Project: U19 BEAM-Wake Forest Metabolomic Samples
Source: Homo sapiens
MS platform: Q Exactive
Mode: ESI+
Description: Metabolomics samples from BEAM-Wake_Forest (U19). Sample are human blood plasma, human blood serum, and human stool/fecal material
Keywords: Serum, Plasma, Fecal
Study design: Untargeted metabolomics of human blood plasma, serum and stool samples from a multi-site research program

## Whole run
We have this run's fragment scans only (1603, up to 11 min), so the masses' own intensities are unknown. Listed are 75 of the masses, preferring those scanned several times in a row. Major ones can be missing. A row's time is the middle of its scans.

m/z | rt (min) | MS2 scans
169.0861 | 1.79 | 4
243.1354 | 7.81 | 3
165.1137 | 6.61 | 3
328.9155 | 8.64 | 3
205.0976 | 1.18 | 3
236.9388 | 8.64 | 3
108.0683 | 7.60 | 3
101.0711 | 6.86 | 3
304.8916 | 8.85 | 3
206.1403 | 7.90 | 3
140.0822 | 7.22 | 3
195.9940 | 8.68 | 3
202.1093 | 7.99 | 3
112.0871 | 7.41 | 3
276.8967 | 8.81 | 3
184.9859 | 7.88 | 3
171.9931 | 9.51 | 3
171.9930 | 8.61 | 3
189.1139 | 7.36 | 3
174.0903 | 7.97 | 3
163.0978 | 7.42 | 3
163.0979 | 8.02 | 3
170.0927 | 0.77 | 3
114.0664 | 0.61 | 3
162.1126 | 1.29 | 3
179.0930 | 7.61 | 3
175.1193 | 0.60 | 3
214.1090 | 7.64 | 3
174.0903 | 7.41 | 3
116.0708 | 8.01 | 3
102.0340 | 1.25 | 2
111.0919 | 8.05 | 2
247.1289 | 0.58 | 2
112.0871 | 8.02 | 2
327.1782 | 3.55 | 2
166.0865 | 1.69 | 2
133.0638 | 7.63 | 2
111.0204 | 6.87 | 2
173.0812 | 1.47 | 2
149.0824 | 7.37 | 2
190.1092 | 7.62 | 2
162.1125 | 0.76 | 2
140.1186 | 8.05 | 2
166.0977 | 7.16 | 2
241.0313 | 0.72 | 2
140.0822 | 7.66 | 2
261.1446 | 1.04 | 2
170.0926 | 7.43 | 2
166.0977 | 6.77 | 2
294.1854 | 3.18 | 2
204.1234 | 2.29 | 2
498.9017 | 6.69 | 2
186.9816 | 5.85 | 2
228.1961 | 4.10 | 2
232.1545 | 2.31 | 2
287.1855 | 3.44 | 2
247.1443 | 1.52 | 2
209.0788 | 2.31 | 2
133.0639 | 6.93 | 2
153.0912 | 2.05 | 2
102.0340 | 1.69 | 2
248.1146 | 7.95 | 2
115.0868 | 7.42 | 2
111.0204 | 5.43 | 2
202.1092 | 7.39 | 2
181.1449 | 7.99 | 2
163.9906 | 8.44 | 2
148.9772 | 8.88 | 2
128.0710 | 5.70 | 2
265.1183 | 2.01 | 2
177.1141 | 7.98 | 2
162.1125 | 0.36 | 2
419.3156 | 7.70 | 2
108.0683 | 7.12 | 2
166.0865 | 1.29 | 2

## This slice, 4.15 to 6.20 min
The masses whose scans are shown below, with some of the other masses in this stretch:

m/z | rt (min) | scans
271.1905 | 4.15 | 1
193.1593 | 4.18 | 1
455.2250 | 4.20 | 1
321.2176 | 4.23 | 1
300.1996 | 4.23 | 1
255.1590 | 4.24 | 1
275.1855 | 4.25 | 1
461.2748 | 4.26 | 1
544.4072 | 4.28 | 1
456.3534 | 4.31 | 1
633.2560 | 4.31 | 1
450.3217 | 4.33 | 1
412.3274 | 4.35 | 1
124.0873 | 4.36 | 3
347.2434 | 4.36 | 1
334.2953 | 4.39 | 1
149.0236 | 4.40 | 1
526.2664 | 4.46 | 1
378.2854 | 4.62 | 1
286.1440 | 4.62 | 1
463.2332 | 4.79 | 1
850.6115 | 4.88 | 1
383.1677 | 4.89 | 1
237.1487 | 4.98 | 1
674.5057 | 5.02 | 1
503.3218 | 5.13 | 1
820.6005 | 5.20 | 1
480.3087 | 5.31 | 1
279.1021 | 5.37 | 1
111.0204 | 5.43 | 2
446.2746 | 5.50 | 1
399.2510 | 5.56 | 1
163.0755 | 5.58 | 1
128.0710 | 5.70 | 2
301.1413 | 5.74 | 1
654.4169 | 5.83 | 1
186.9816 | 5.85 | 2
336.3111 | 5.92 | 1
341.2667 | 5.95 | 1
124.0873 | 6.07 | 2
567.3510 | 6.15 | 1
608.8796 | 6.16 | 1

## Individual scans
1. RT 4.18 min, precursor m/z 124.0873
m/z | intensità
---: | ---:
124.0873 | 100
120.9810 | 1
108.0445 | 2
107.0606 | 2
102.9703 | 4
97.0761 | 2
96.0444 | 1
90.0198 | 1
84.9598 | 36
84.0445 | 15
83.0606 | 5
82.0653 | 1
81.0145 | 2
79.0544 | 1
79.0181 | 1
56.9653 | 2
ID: Ion formula probably C6H10N3+. The call may need more than this one scan.

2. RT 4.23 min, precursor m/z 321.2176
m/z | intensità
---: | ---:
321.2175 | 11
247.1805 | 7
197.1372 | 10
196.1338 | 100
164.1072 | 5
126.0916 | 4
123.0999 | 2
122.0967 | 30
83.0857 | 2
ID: Likely formula C18H28N2O3 ([M+H]+, ion C18H29N2O3+).
Peak formulas, by exact mass: 321.2175 C18H29N2O3+ (precursor); 247.1805 C15H23N2O+; 196.1338 C11H18NO2+; 164.1072 C10H14NO+; 126.0916 C7H12NO+; 122.0967 C8H12N+

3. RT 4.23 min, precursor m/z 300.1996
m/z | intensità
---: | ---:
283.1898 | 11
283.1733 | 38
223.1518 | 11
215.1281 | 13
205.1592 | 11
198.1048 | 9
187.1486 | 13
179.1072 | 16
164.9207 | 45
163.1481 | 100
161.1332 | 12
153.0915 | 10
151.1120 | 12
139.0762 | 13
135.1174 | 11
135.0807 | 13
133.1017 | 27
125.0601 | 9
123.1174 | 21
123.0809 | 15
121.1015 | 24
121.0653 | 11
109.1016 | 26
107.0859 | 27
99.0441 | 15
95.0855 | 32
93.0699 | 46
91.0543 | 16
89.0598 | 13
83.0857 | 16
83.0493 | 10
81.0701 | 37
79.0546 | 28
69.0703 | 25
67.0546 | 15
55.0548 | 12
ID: The ion is C16H30NO2S+.
Peak formulas, by exact mass: 283.1733 C16H27O2S+; 223.1518 C14H23S+; 205.1592 C14H21O+; 187.1486 C14H19+; 179.1072 C11H15O2+; 163.1481 C12H19+; 161.1332 C12H17+; 153.0915 C9H13O2+; 151.1120 C10H15O+; 139.0762 C8H11O2+; 135.1174 C10H15+; 135.0807 C9H11O+; 133.1017 C10H13+; 125.0601 C7H9O2+; 123.1174 C9H15+; 123.0809 C8H11O+; 121.1015 C9H13+; 121.0653 C8H9O+; 109.1016 C8H13+; 107.0859 C8H11+; 99.0441 C5H7O2+; 95.0855 C7H11+; 93.0699 C7H9+; 91.0543 C7H7+; 83.0857 C6H11+; 83.0493 C5H7O+; 81.0701 C6H9+; 79.0546 C6H7+; 69.0703 C5H9+; 67.0546 C5H7+; 55.0548 C4H7+

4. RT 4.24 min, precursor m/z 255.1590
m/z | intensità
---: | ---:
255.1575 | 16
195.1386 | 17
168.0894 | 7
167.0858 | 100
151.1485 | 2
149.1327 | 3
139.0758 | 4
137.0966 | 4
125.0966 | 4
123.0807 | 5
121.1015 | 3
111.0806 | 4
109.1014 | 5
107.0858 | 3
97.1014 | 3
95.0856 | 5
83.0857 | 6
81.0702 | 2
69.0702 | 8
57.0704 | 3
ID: Ion formula probably C14H23O4+.
Peak formulas, by exact mass: 255.1575 C14H23O4+ (precursor); 195.1386 C12H19O2+; 167.0858 C13H11+; 139.0758 C8H11O2+; 125.0966 C8H13O+; 123.0807 C8H11O+; 109.1014 C8H13+; 95.0856 C7H11+; 83.0857 C6H11+; 69.0702 C5H9+

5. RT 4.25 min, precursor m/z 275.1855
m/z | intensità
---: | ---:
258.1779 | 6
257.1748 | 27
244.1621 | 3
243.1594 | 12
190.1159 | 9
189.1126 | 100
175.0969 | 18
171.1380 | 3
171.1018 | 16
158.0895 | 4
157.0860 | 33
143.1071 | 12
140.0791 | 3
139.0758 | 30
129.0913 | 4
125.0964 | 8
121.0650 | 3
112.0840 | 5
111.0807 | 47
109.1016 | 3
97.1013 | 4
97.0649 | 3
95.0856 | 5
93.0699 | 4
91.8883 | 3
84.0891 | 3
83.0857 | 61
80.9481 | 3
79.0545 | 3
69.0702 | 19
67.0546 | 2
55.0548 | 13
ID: Likely formula C14H26O5 ([M+H]+, ion C14H27O5+).
Chance of each structure for C14H26O5 [M+H]+: 0.08 neopentyl glycol azelate, CC(C)(CO)COC(=O)CCCCCCCC(=O)O; 0.05 COC(=O)CCCCCCC(=O)OCC(C)(C)CO (in silico); 0.87 something else
Peak formulas, by exact mass: 257.1748 C14H25O4+; 243.1594 C13H23O4+; 189.1126 C9H17O4+; 175.0969 C8H15O4+; 171.1018 C9H15O3+; 157.0860 C8H13O3+; 143.1071 C8H15O2+; 139.0758 C8H11O2+; 125.0964 C8H13O+; 111.0807 C7H11O+; 95.0856 C7H11+; 93.0699 C7H9+; 83.0857 C6H11+; 69.0702 C5H9+; 55.0548 C4H7+

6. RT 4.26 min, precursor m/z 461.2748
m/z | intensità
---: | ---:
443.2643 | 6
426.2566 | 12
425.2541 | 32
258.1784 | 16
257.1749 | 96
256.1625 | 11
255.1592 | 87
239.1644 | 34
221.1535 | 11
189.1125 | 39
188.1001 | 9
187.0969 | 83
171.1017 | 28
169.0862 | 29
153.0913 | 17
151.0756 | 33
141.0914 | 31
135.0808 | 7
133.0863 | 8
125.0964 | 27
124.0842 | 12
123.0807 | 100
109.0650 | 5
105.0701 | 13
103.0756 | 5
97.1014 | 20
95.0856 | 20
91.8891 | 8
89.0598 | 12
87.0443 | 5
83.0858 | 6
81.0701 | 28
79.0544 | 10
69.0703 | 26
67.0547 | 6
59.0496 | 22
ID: Likely formula C23H40O9 ([M+H]+, ion C23H41O9+).
Peak formulas, by exact mass: 443.2643 C23H39O8+; 425.2541 C23H37O7+; 257.1749 C14H25O4+; 255.1592 C14H23O4+; 239.1644 C14H23O3+; 221.1535 C14H21O2+; 189.1125 C9H17O4+; 187.0969 C9H15O4+; 171.1017 C9H15O3+; 169.0862 C9H13O3+; 153.0913 C9H13O2+; 151.0756 C9H11O2+; 141.0914 C8H13O2+; 135.0808 C9H11O+; 133.0863 C6H13O3+; 125.0964 C8H13O+; 123.0807 C8H11O+; 109.0650 C7H9O+; 105.0701 C8H9+; 103.0756 C5H11O2+; 97.1014 C7H13+; 95.0856 C7H11+; 89.0598 C4H9O2+; 87.0443 C4H7O2+; 83.0858 C6H11+; 81.0701 C6H9+; 79.0544 C6H7+; 69.0703 C5H9+; 67.0547 C5H7+; 59.0496 C3H7O+

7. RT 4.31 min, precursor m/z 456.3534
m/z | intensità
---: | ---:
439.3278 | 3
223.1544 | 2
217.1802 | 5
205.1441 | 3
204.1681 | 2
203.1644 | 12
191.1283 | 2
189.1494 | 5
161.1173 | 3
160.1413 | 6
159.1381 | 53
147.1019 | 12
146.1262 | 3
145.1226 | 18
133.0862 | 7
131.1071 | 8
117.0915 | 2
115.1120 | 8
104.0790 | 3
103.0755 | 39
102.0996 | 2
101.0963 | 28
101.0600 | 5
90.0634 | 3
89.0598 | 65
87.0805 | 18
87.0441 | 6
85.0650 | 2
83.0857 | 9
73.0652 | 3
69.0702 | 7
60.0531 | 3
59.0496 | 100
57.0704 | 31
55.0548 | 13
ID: Likely formula C22H46O8 ([M+NH4]+, ion C22H50NO8+).
Peak formulas, by exact mass: 217.1802 C12H25O3+; 203.1644 C11H23O3+; 189.1494 C10H21O3+; 159.1381 C9H19O2+; 147.1019 C7H15O3+; 145.1226 C8H17O2+; 133.0862 C6H13O3+; 131.1071 C7H15O2+; 115.1120 C7H15O+; 103.0755 C5H11O2+; 101.0963 C6H13O+; 101.0600 C5H9O2+; 89.0598 C4H9O2+; 87.0805 C5H11O+; 87.0441 C4H7O2+; 83.0857 C6H11+; 69.0702 C5H9+; 59.0496 C3H7O+; 57.0704 C4H9+; 55.0548 C4H7+

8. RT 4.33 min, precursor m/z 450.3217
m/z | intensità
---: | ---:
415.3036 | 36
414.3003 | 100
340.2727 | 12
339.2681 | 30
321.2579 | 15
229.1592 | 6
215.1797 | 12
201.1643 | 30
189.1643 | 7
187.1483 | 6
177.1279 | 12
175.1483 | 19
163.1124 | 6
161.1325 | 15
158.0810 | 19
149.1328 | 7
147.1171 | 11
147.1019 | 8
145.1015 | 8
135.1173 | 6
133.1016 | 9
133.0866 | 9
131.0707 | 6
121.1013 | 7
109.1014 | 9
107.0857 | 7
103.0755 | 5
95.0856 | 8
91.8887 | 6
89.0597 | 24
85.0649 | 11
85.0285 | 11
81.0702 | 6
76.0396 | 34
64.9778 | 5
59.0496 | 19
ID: Glycoursodeoxycholic acid, CC(CCC(=O)NCC(=O)O)C1CCC2C3C(O)CC4CC(O)CCC4(C)C3CCC12C or a close isomer (C26H43NO5, [M+H]+).
Chance of each structure for C26H43NO5 [M+H]+: 0.39 Glycoursodeoxycholic acid, CC(CCC(=O)NCC(=O)O)C1CCC2C3C(O)CC4CC(O)CCC4(C)C3CCC12C; 0.06 glycodeoxycholic acid, CC(CCC(=O)NCC(=O)O)C1CCC2C3CCC4CC(O)CCC4(C)C3CC(O)C12C; 0.05 Glycohyodeoxycholic acid, CC(CCC(=O)NCC(=O)O)C1CCC2C3CC(O)C4CC(O)CCC4(C)C3CCC12C; 0.50 something else
Peak formulas, by exact mass: 414.3003 C26H40NO3+; 339.2681 C24H35O+; 321.2579 C24H33+; 229.1592 C16H21O+; 215.1797 C16H23+; 201.1643 C15H21+; 189.1643 C14H21+; 187.1483 C14H19+; 177.1279 C12H17O+; 175.1483 C13H19+; 163.1124 C11H15O+; 161.1325 C12H17+; 158.0810 C7H12NO3+; 149.1328 C11H17+; 147.1171 C11H15+; 147.1019 C7H15O3+; 145.1015 C11H13+; 135.1173 C10H15+; 133.1016 C10H13+; 131.0707 C6H11O3+; 121.1013 C9H13+; 109.1014 C8H13+; 107.0857 C8H11+; 103.0755 C5H11O2+; 95.0856 C7H11+; 85.0649 C5H9O+; 85.0285 C4H5O2+; 81.0702 C6H9+; 76.0396 C2H6NO2+; 59.0496 C3H7O+

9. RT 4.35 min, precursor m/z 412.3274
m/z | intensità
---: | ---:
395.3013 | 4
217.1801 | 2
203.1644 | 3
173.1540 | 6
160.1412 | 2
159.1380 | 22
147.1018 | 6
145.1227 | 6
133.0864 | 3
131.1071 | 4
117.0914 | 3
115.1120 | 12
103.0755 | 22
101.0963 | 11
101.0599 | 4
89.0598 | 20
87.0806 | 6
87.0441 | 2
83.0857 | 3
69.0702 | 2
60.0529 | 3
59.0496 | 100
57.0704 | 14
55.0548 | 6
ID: Likely formula C20H42O7 ([M+NH4]+, ion C20H46NO7+). Likely class: Organooxygen compounds.
Peak formulas, by exact mass: 395.3013 C20H43O7+; 173.1540 C10H21O2+; 159.1380 C9H19O2+; 147.1018 C7H15O3+; 145.1227 C8H17O2+; 115.1120 C7H15O+; 103.0755 C5H11O2+; 101.0963 C6H13O+; 101.0599 C5H9O2+; 89.0598 C4H9O2+; 87.0806 C5H11O+; 59.0496 C3H7O+; 57.0704 C4H9+; 55.0548 C4H7+

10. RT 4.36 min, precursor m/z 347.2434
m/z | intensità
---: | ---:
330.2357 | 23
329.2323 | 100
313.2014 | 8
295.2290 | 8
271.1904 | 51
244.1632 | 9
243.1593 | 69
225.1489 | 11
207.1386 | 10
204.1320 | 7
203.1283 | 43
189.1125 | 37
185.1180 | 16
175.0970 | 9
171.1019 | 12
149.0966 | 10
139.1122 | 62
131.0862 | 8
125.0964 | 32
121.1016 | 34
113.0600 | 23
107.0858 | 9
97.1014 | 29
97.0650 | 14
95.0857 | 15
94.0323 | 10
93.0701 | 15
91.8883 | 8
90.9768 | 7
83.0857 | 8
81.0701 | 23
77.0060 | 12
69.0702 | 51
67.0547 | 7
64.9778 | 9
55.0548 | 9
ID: Likely formula C18H34O6 ([M+H]+, ion C18H35O6+). Likely class: Fatty Acyls.
Peak formulas, by exact mass: 329.2323 C18H33O5+; 313.2014 C17H29O5+; 271.1904 C15H27O4+; 243.1593 C13H23O4+; 203.1283 C10H19O4+; 189.1125 C9H17O4+; 185.1180 C10H17O3+; 175.0970 C8H15O4+; 171.1019 C9H15O3+; 149.0966 C10H13O+; 139.1122 C9H15O+; 131.0862 C10H11+; 125.0964 C8H13O+; 121.1016 C9H13+; 113.0600 C6H9O2+; 107.0858 C8H11+; 97.1014 C7H13+; 97.0650 C6H9O+; 95.0857 C7H11+; 93.0701 C7H9+; 83.0857 C6H11+; 81.0701 C6H9+; 69.0702 C5H9+; 67.0547 C5H7+; 55.0548 C4H7+

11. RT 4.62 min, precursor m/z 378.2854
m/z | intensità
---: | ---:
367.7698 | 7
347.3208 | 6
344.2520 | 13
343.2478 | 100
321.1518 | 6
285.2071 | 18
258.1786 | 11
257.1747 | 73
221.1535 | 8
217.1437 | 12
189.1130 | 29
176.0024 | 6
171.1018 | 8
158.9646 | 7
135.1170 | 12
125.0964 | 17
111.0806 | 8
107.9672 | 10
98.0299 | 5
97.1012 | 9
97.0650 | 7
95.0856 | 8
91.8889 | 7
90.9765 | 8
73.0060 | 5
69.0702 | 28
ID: Likely formula C19H36O6 ([M+NH4]+, ion C19H40NO6+).
Chance of each structure for C19H36O6 [M+NH4]+: 0.19 CC(C)(CO)COC(=O)CCCCCCCC(=O)OCC(C)(C)CO (in silico); 0.04 bis(5-hydroxypentyl) nonanedioate, O=C(CCCCCCCC(=O)OCCCCCO)OCCCCCO; 0.77 something else
Peak formulas, by exact mass: 343.2478 C19H35O5+; 285.2071 C16H29O4+; 217.1437 C11H21O4+; 189.1130 C9H17O4+; 171.1018 C9H15O3+; 135.1170 C10H15+; 125.0964 C8H13O+; 111.0806 C7H11O+; 97.1012 C7H13+; 97.0650 C6H9O+; 95.0856 C7H11+; 69.0702 C5H9+

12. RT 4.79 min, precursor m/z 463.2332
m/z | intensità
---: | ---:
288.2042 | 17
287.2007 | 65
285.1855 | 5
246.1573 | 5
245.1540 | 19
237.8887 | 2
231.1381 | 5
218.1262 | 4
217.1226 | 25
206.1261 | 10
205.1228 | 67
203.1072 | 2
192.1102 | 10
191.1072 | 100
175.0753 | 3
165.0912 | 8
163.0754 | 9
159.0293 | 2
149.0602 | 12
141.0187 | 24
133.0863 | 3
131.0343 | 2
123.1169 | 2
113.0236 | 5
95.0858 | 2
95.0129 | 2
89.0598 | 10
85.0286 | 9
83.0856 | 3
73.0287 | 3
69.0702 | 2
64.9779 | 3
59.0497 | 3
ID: The ion is C25H35O8+.
Peak formulas, by exact mass: 287.2007 C19H27O2+; 285.1855 C19H25O2+; 245.1540 C16H21O2+; 231.1381 C15H19O2+; 217.1226 C14H17O2+; 205.1228 C13H17O2+; 191.1072 C12H15O2+; 165.0912 C10H13O2+; 163.0754 C10H11O2+; 149.0602 C9H9O2+; 141.0187 C6H5O4+; 113.0236 C5H5O3+; 89.0598 C4H9O2+; 85.0286 C4H5O2+

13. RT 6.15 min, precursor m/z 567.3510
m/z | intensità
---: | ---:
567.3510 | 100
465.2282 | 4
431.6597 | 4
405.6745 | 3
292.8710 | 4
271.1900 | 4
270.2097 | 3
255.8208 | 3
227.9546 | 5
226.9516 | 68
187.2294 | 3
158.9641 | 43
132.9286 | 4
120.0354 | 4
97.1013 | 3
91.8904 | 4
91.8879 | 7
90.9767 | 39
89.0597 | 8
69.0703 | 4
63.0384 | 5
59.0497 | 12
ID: Ion formula probably C29H52NaO9+. A better scan would help confirm this. Some main peaks are unassigned, so the spectrum may be mixed.

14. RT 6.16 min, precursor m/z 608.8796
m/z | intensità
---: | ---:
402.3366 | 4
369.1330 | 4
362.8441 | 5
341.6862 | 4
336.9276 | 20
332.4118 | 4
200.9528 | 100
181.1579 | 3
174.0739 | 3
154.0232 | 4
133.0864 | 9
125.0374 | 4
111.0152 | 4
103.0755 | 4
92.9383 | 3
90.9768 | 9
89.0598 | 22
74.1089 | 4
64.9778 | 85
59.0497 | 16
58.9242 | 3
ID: Reads as inorganic or metal-containing ion.

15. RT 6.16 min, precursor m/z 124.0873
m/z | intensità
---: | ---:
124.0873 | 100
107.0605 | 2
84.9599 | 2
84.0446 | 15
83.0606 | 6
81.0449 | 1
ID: Ion formula probably C6H10N3+.

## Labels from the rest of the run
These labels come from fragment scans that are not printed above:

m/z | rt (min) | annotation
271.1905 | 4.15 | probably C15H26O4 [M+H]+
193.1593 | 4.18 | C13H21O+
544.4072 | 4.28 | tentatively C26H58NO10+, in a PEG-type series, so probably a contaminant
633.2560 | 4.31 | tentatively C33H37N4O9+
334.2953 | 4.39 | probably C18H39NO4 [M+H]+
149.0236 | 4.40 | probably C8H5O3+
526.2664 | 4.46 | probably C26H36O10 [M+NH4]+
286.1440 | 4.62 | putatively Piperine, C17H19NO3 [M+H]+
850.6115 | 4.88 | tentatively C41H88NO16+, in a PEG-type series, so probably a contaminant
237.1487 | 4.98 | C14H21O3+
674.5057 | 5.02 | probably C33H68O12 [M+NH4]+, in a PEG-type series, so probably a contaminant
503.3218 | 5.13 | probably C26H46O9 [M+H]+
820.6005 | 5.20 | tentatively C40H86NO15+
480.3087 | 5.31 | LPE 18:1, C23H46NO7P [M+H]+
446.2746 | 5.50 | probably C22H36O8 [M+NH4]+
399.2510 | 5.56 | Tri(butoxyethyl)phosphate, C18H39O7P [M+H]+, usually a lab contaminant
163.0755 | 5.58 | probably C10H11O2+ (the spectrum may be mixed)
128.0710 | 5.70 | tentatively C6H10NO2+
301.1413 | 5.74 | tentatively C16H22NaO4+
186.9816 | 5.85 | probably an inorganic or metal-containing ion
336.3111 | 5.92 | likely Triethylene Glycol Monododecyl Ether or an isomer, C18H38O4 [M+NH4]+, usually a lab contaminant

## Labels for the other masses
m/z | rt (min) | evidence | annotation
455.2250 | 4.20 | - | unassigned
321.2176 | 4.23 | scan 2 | probably C18H28N2O3 [M+H]+
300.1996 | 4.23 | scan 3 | C16H30NO2S+
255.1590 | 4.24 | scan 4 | tentatively C14H23O4+
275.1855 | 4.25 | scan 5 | probably C14H26O5 [M+H]+
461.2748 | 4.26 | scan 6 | probably C23H40O9 [M+H]+
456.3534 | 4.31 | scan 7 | probably C22H46O8 [M+NH4]+, in a PEG-type series, so probably a contaminant
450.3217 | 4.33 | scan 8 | Glycoursodeoxycholic acid or an isomer, C26H43NO5 [M+H]+
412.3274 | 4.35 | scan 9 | probably C20H42O7 [M+NH4]+, in a PEG-type series, so probably a contaminant
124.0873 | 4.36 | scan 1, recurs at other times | tentatively C6H10N3+ (perhaps background, or a peak's tail)
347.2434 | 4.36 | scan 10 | probably C18H34O6 [M+H]+
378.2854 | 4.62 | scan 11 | probably C19H36O6 [M+NH4]+
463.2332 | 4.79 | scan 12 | C25H35O8+
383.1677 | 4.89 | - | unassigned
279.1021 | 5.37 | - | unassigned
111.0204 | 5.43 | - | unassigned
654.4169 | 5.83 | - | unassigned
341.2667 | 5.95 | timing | probably [M+Na]+ of the molecule that gives 336.3111 (likely Triethylene Glycol Monododecyl Ether or an isomer), usually a lab contaminant
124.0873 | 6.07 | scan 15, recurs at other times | tentatively C6H10N3+ (perhaps background, or a peak's tail)
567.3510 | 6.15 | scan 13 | tentatively C29H52NaO9+ (the spectrum may be mixed)
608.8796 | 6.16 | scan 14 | probably an inorganic or metal-containing ion

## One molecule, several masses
- At 5.92 min, 2 masses probably come from one molecule, likely Triethylene Glycol Monododecyl Ether or an isomer (C18H38O4), usually a lab contaminant: 336.3111 [M+NH4]+ and 341.2667 [M+Na]+.